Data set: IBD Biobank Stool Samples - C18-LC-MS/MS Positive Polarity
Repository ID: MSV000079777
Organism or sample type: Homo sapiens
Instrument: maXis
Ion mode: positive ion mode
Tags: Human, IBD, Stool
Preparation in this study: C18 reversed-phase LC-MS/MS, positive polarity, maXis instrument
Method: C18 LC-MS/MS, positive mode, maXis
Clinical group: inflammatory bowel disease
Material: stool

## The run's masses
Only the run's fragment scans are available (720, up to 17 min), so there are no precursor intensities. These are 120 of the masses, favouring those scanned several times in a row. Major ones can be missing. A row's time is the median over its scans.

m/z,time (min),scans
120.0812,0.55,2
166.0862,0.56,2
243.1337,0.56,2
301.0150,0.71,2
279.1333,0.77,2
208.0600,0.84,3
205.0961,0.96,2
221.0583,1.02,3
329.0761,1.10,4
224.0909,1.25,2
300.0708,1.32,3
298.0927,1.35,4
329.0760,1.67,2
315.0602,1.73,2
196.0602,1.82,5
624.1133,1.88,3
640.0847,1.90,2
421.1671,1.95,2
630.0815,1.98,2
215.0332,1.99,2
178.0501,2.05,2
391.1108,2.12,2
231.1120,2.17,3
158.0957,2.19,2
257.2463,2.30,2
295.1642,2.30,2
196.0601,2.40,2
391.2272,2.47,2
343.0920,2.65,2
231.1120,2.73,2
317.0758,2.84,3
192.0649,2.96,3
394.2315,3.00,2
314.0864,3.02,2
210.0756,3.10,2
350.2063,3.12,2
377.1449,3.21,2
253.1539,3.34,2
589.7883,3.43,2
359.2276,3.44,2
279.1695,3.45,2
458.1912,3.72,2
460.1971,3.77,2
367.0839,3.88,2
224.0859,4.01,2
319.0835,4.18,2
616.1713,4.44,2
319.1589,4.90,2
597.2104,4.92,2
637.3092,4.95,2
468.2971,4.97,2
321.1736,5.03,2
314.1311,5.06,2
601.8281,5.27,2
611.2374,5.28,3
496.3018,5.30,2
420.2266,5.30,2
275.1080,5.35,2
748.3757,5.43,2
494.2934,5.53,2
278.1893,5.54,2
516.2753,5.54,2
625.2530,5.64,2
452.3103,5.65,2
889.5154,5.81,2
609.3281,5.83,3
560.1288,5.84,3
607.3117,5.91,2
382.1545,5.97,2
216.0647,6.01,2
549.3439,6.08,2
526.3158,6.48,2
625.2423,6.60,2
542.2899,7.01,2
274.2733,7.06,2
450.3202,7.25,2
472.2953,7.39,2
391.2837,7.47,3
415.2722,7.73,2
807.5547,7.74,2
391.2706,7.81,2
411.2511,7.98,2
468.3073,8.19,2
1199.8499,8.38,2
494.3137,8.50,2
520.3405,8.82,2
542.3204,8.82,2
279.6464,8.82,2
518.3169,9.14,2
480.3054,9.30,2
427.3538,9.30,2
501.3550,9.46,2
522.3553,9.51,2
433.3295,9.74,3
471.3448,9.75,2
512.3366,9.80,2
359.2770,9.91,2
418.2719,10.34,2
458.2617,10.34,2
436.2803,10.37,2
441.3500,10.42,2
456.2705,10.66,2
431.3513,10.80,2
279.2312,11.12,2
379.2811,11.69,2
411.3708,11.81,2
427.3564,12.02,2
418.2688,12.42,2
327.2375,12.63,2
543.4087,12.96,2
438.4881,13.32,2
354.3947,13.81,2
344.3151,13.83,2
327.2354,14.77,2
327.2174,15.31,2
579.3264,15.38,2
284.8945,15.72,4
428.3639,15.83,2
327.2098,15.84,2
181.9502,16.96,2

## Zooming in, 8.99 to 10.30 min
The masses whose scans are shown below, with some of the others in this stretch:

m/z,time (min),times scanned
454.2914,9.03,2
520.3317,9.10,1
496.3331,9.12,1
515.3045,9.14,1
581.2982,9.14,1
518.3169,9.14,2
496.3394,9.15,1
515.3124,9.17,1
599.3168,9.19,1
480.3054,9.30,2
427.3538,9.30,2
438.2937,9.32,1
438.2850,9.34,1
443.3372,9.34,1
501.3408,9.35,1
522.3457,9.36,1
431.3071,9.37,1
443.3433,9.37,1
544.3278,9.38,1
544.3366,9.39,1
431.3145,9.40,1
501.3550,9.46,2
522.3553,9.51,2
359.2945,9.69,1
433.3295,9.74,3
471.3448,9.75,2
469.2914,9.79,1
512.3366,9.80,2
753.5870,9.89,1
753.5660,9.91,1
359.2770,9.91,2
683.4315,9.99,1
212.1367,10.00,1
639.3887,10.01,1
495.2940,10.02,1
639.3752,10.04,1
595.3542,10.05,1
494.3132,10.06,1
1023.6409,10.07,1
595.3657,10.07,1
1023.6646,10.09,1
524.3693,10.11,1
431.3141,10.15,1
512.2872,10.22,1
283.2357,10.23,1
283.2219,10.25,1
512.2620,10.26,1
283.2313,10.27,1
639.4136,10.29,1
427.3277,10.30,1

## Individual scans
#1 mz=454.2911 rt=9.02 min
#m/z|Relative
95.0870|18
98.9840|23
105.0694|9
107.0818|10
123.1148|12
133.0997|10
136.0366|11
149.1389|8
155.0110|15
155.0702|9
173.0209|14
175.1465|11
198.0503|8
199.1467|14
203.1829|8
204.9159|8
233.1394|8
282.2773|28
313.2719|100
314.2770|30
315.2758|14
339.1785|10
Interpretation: lysophosphatidylethanolamine; LPE 16:0; C21H44NO7P; [M+H]+.
Fragment ions:
98.9840 H4O4P+
105.0694 C8H9+
133.0997 C10H13+
155.0702 C8H11O3+
173.0209 C3H10O6P+
175.1465 C13H19+
198.0503 C5H13NO5P+
199.1467 C15H19+
282.2773 C18H36NO+
313.2719 C19H37O3+

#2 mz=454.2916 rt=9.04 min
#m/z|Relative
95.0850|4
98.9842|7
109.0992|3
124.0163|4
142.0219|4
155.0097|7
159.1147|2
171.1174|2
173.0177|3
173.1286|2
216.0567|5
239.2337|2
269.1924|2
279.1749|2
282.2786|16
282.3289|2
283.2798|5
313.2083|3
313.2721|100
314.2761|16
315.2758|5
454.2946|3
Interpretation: Level 3: LPE 16:0 | C21H44NO7P | [M+H]+. The spectrum gives chain length, not branching or attachment site.
Fragment ions:
95.0850 C7H11+
98.9842 H4O4P+
155.0097 C3H8O5P+
282.2786 C18H36NO+
313.2721 C19H37O3+
454.2946 precursor

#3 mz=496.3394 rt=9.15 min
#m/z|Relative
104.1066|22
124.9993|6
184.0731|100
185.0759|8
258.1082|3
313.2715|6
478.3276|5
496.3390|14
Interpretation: LPC 16:0, C24H50NO7P, [M+H]+; lysophosphatidylcholine by its class-specific fragments. Branching and the place of the chain on the backbone are not determined.
Fragment ions:
104.1066 C5H14NO+
124.9993 C2H6O4P+
184.0731 C5H15NO4P+
313.2715 C19H37O3+
478.3276 C24H49NO6P+ (loss of H2O)
496.3390 precursor

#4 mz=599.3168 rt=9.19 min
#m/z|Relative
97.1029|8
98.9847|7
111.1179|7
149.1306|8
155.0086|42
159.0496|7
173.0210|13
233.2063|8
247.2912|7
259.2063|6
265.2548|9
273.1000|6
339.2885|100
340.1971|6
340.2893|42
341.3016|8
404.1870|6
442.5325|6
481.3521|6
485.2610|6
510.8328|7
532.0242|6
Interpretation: Probably LPI 18:1, C27H51O12P, as [M+H]+.
Fragment ions:
98.9847 H4O4P+
149.1306 C11H17+
155.0086 C3H8O5P+
173.0210 C3H10O6P+
259.2063 C18H27O+
339.2885 C21H39O3+
341.3016 C21H41O3+

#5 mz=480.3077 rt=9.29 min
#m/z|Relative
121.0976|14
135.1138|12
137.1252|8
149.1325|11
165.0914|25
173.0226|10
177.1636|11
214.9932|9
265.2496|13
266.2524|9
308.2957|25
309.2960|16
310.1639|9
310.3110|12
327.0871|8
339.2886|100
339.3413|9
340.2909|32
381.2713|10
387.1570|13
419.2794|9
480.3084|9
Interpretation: Fragments are those of a lysophosphatidylethanolamine. Mass fits LPE 18:1, C23H46NO7P, as [M+H]+.
Fragment ions:
149.1325 C11H17+
165.0914 C10H13O2+
177.1636 C13H21+
265.2496 C18H33O+
308.2957 C20H38NO+
310.3110 C20H40NO+
339.2886 C21H39O3+
480.3084 precursor

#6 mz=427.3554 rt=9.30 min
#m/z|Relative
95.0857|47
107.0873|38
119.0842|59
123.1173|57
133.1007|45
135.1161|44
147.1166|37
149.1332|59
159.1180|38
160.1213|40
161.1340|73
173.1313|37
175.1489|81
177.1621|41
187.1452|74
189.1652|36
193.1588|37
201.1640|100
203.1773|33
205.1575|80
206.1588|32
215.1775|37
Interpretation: Best ion formula, uncertain: C29H47O2+.
Fragment ions:
95.0857 C7H11+
119.0842 C9H11+
123.1173 C9H15+
133.1007 C10H13+
135.1161 C10H15+
147.1166 C11H15+
173.1313 C13H17+
177.1621 C13H21+
193.1588 C13H21O+
201.1640 C15H21+
203.1773 C15H23+
205.1575 C14H21O+
215.1775 C16H23+

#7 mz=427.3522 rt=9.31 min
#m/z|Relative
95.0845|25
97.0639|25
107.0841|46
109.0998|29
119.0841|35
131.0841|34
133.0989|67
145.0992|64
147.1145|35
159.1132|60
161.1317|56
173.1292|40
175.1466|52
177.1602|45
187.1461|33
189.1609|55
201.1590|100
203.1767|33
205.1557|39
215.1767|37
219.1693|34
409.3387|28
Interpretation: Precursor loses H2O to 409.3387. Fragments with one fitting formula: 161.1317 C12H17+.

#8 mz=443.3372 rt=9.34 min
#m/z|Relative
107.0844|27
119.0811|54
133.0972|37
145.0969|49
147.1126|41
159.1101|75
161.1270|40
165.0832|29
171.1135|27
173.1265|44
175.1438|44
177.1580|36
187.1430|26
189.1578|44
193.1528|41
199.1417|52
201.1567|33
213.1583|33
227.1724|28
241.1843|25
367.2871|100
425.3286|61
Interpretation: Best ion formula, uncertain: C26H43N4O2+.
Fragment ions:
107.0844 C8H11+
119.0811 C4H11N2O2+
133.0972 C5H13N2O2+
145.0969 C6H13N2O2+
147.1126 C6H15N2O2+
161.1270 C7H17N2O2+
173.1265 C8H17N2O2+
175.1438 C8H19N2O2+
177.1580 C8H21N2O2+
187.1430 C9H19N2O2+
189.1578 C9H21N2O2+
213.1583 C11H21N2O2+
367.2871 C25H37NO+•
425.3286 C26H41N4O+ (loss of H2O)

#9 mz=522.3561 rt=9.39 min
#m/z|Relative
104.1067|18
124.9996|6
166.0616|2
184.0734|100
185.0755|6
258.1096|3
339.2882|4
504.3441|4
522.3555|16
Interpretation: Fragments are those of a lysophosphatidylcholine. Mass fits LPC 18:1, C26H52NO7P, as [M+H]+.
Fragment ions:
104.1067 C5H14NO+
124.9996 C2H6O4P+
184.0734 C5H15NO4P+
522.3555 precursor

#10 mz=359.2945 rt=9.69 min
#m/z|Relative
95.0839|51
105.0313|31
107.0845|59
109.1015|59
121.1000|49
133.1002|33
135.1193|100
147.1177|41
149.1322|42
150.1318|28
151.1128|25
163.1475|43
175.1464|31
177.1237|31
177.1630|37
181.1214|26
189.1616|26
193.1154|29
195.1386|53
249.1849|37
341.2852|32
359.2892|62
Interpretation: Precursor loses H2O to 341.2852. Fragments with one fitting formula: 163.1475 C12H19+, 149.1322 C11H17+, 133.1002 C10H13+, 109.1015 C8H13+.

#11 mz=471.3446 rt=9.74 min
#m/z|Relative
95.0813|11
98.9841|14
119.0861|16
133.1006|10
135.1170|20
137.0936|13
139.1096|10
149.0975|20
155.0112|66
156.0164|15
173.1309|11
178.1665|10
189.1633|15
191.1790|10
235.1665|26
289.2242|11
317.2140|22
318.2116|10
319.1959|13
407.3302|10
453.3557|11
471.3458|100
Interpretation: [M+H]+ of C30H46O4; probably enoxolone, CC1(C(=O)O)CCC2(C)CCC3(C)C(=CC(=O)C4C5(C)CCC(O)C(C)(C)C5CCC43C)C2C1 or a near isomer.

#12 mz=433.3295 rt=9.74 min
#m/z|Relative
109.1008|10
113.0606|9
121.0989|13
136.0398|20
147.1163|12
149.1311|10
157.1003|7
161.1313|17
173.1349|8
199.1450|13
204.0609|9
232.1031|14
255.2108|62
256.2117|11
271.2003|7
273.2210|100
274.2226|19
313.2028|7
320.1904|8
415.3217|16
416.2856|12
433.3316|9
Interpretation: Ion formula C27H45O4+; adduct and structure open.
Fragment ions:
109.1008 C8H13+
147.1163 C11H15+
149.1311 C11H17+
157.1003 C12H13+
161.1313 C12H17+
255.2108 C19H27+
273.2210 C19H29O+
415.3217 C27H43O3+ (loss of H2O)
433.3316 precursor
Chance of each structure for C27H44O4 [M+H]+:
CC1COC(C2(O)OC3CC4C5CCC6CC(O)CCC6(C)C5CCC4(C)C3C2C)C1: 14%
Barbourgenin, CC1C2C(CC3C4CCC5CC(O)CCC5(C)C4CCC32C)OC12CCC(CO)CO2: 8%
CC1COC2(OC3CC4C5CCC6CC(O)CCC6(C)C5CCC4(C)C3C2C)C(O)C1: 6%
not listed: 72%

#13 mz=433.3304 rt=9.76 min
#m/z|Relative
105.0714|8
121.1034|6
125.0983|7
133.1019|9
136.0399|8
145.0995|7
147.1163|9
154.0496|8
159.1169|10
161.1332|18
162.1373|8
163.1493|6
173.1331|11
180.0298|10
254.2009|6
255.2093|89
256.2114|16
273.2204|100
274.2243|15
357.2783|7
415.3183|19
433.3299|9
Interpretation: Ion C27H45O4+, likely [M+H]+ of C27H44O4; structure open.
Fragment ions:
133.1019 C10H13+
145.0995 C11H13+
147.1163 C11H15+
159.1169 C12H15+
173.1331 C13H17+
255.2093 C19H27+
273.2204 C19H29O+
357.2783 C24H37O2+ (loss of C3H8O2)
415.3183 C27H43O3+ (loss of H2O)
433.3299 precursor

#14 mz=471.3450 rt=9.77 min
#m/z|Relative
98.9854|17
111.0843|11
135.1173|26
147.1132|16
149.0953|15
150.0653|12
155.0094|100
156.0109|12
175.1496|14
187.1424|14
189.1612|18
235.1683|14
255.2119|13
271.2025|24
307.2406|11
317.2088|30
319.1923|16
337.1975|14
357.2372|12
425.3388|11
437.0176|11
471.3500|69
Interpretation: Precursor loses CH2O2 to 425.3388. Fragments with one fitting formula: 135.1173 C10H15+.

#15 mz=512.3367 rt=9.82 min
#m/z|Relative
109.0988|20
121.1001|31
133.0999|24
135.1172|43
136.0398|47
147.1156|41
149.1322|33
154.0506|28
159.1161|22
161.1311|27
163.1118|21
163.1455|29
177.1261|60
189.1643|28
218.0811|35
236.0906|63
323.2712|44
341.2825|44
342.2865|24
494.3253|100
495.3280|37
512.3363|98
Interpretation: Ion C31H46NO5+, likely [M+H]+ of C31H45NO5; structure open. Likely class: Steroids and steroid derivatives.
Fragment ions:
121.1001 C9H13+
133.0999 C10H13+
135.1172 C10H15+
136.0398 C7H6NO2+
147.1156 C11H15+
149.1322 C11H17+
159.1161 C12H15+
161.1311 C12H17+
163.1118 C11H15O+
177.1261 C12H17O+
189.1643 C14H21+
218.0811 C12H12NO3+
236.0906 C12H14NO4+
323.2712 C24H35+
341.2825 C24H37O+
494.3253 C31H44NO4+ (loss of H2O)
512.3363 precursor
Chance of each structure for C31H45NO5 [M+H]+:
CC(CCC(=O)Nc1ccc(O)c(C(=O)O)c1)C1CCC2C3CCC4CC(O)CCC4(C)C3CCC12C (in silico): 20%
CC(CCC(=O)Nc1ccc(O)c(C(=O)O)c1)C1CCC2C3C(O)CC4CCCCC4(C)C3CCC12C: 5%
not listed: 75%

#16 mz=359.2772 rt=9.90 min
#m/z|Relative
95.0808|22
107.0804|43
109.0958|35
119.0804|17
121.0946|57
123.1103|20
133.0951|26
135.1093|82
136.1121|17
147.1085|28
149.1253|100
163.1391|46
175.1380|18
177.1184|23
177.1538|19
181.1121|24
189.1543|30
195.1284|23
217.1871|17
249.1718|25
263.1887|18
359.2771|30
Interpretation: Fragments with one fitting formula: 119.0804 C4H11N2O2+, 107.0804 C3H11N2O2+.

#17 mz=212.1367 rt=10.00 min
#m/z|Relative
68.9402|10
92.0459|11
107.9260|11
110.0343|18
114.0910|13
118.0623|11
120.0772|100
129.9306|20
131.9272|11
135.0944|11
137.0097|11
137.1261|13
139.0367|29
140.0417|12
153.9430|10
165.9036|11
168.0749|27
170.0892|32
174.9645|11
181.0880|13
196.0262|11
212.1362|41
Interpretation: Precursor loses C3H6 to 170.0892.

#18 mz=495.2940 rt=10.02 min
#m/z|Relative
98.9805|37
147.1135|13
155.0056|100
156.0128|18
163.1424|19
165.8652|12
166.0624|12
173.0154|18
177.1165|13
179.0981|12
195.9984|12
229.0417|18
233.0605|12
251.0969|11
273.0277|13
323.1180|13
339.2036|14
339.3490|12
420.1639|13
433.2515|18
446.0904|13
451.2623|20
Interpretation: Fragments with one fitting formula: 163.1424 C7H19N2O2+.

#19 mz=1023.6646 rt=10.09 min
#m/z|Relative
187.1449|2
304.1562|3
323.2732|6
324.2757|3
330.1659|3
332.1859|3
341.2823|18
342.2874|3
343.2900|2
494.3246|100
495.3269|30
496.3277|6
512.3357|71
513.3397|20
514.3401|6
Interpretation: Best ion formula, uncertain: C62H91N2O10+.
Fragment ions:
323.2732 C24H35+
341.2823 C24H37O+
494.3246 C31H44NO4+
512.3357 C31H46NO5+

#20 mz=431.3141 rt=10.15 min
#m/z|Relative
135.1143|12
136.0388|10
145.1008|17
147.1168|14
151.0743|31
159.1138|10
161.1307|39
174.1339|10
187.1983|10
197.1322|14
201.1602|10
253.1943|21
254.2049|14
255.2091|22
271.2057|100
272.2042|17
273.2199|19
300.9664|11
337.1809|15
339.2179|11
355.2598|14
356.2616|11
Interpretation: Ion C27H43O4+, likely [M+H]+ of C27H42O4; structure open.
Fragment ions:
145.1008 C11H13+
147.1168 C11H15+
151.0743 C9H11O2+
161.1307 C12H17+
197.1322 C15H17+
253.1943 C19H25+
255.2091 C19H27+
271.2057 C19H27O+
273.2199 C19H29O+
355.2598 C24H35O2+ (loss of C3H8O2)

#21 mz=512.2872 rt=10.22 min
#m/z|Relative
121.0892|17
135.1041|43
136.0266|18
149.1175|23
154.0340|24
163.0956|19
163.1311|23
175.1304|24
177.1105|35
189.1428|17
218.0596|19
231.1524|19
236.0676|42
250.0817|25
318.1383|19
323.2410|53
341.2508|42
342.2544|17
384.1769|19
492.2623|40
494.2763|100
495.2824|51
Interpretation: Precursor loses H2O to 494.2763. Fragments with one fitting formula: 163.1311 C8H19O3+.

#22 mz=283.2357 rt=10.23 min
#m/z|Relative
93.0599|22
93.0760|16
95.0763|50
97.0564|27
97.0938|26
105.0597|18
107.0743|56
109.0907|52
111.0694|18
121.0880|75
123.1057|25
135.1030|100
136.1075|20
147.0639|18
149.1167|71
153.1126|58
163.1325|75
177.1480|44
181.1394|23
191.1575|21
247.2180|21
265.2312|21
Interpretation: Not annotated.

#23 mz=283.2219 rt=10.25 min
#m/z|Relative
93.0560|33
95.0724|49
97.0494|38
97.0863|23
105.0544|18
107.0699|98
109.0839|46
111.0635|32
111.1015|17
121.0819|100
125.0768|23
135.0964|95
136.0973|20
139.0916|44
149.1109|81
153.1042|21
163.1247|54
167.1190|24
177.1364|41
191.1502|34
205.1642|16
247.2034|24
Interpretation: Fragments with one fitting formula: 107.0699 C4H11O3+, 97.0494 C3H5N4+.

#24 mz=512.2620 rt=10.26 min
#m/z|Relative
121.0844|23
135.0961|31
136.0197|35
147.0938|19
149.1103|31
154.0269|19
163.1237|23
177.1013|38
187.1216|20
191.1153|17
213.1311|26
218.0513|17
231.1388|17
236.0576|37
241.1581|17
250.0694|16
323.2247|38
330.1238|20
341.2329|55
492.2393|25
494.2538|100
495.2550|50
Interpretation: Fragments with one fitting formula: 121.0844 C5H13O3+.

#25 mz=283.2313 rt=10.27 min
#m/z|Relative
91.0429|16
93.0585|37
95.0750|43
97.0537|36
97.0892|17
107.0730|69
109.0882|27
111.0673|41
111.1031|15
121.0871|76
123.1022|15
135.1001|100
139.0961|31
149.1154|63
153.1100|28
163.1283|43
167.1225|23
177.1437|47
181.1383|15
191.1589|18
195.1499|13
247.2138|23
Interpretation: Unassigned.

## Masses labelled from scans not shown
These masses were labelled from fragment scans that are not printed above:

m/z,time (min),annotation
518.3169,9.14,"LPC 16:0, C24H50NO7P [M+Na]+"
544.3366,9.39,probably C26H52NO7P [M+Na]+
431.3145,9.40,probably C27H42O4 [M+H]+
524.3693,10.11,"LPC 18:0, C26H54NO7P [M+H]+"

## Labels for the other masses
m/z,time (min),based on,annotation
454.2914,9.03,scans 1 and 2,"LPE 16:0, C21H44NO7P [M+H]+"
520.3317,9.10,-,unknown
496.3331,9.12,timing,probably [M+H]+ of the molecule that gives 518.3169 (LPC 16:0)
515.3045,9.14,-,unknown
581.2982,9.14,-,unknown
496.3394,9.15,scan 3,"LPC 16:0, C24H50NO7P [M+H]+"
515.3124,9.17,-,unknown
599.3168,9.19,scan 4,"likely LPI 18:1, C27H51O12P [M+H]+"
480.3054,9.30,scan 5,"LPE 18:1, C23H46NO7P [M+H]+"
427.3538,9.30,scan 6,tentatively C29H47O2+
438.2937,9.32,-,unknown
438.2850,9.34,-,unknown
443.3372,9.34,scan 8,tentatively C26H43N4O2+
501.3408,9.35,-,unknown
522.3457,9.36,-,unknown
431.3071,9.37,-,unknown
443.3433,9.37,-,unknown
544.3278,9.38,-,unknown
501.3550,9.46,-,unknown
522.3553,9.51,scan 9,"LPC 18:1, C26H52NO7P [M+H]+"
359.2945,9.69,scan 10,unknown
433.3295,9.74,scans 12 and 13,probably C27H44O4 [M+H]+
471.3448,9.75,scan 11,"likely enoxolone or an isomer, C30H46O4 [M+H]+"
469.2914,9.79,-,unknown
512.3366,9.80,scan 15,probably C31H45NO5 [M+H]+
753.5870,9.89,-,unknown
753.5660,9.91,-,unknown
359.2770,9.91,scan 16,unknown
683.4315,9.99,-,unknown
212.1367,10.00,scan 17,unknown
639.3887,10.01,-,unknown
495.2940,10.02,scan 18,unknown
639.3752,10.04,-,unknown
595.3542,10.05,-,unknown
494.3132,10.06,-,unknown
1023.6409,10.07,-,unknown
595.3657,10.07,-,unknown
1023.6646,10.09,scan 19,tentatively C62H91N2O10+
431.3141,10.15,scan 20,probably C27H42O4 [M+H]+
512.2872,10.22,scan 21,unknown
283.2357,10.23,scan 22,unknown
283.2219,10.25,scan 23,unknown
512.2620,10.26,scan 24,unknown
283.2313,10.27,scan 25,unknown
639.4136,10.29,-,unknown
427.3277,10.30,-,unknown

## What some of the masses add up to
- At 9.14 min, 2 masses probably come from one molecule, LPC 16:0 (C24H50NO7P): 518.3169 [M+Na]+ and 496.3331 [M+H]+.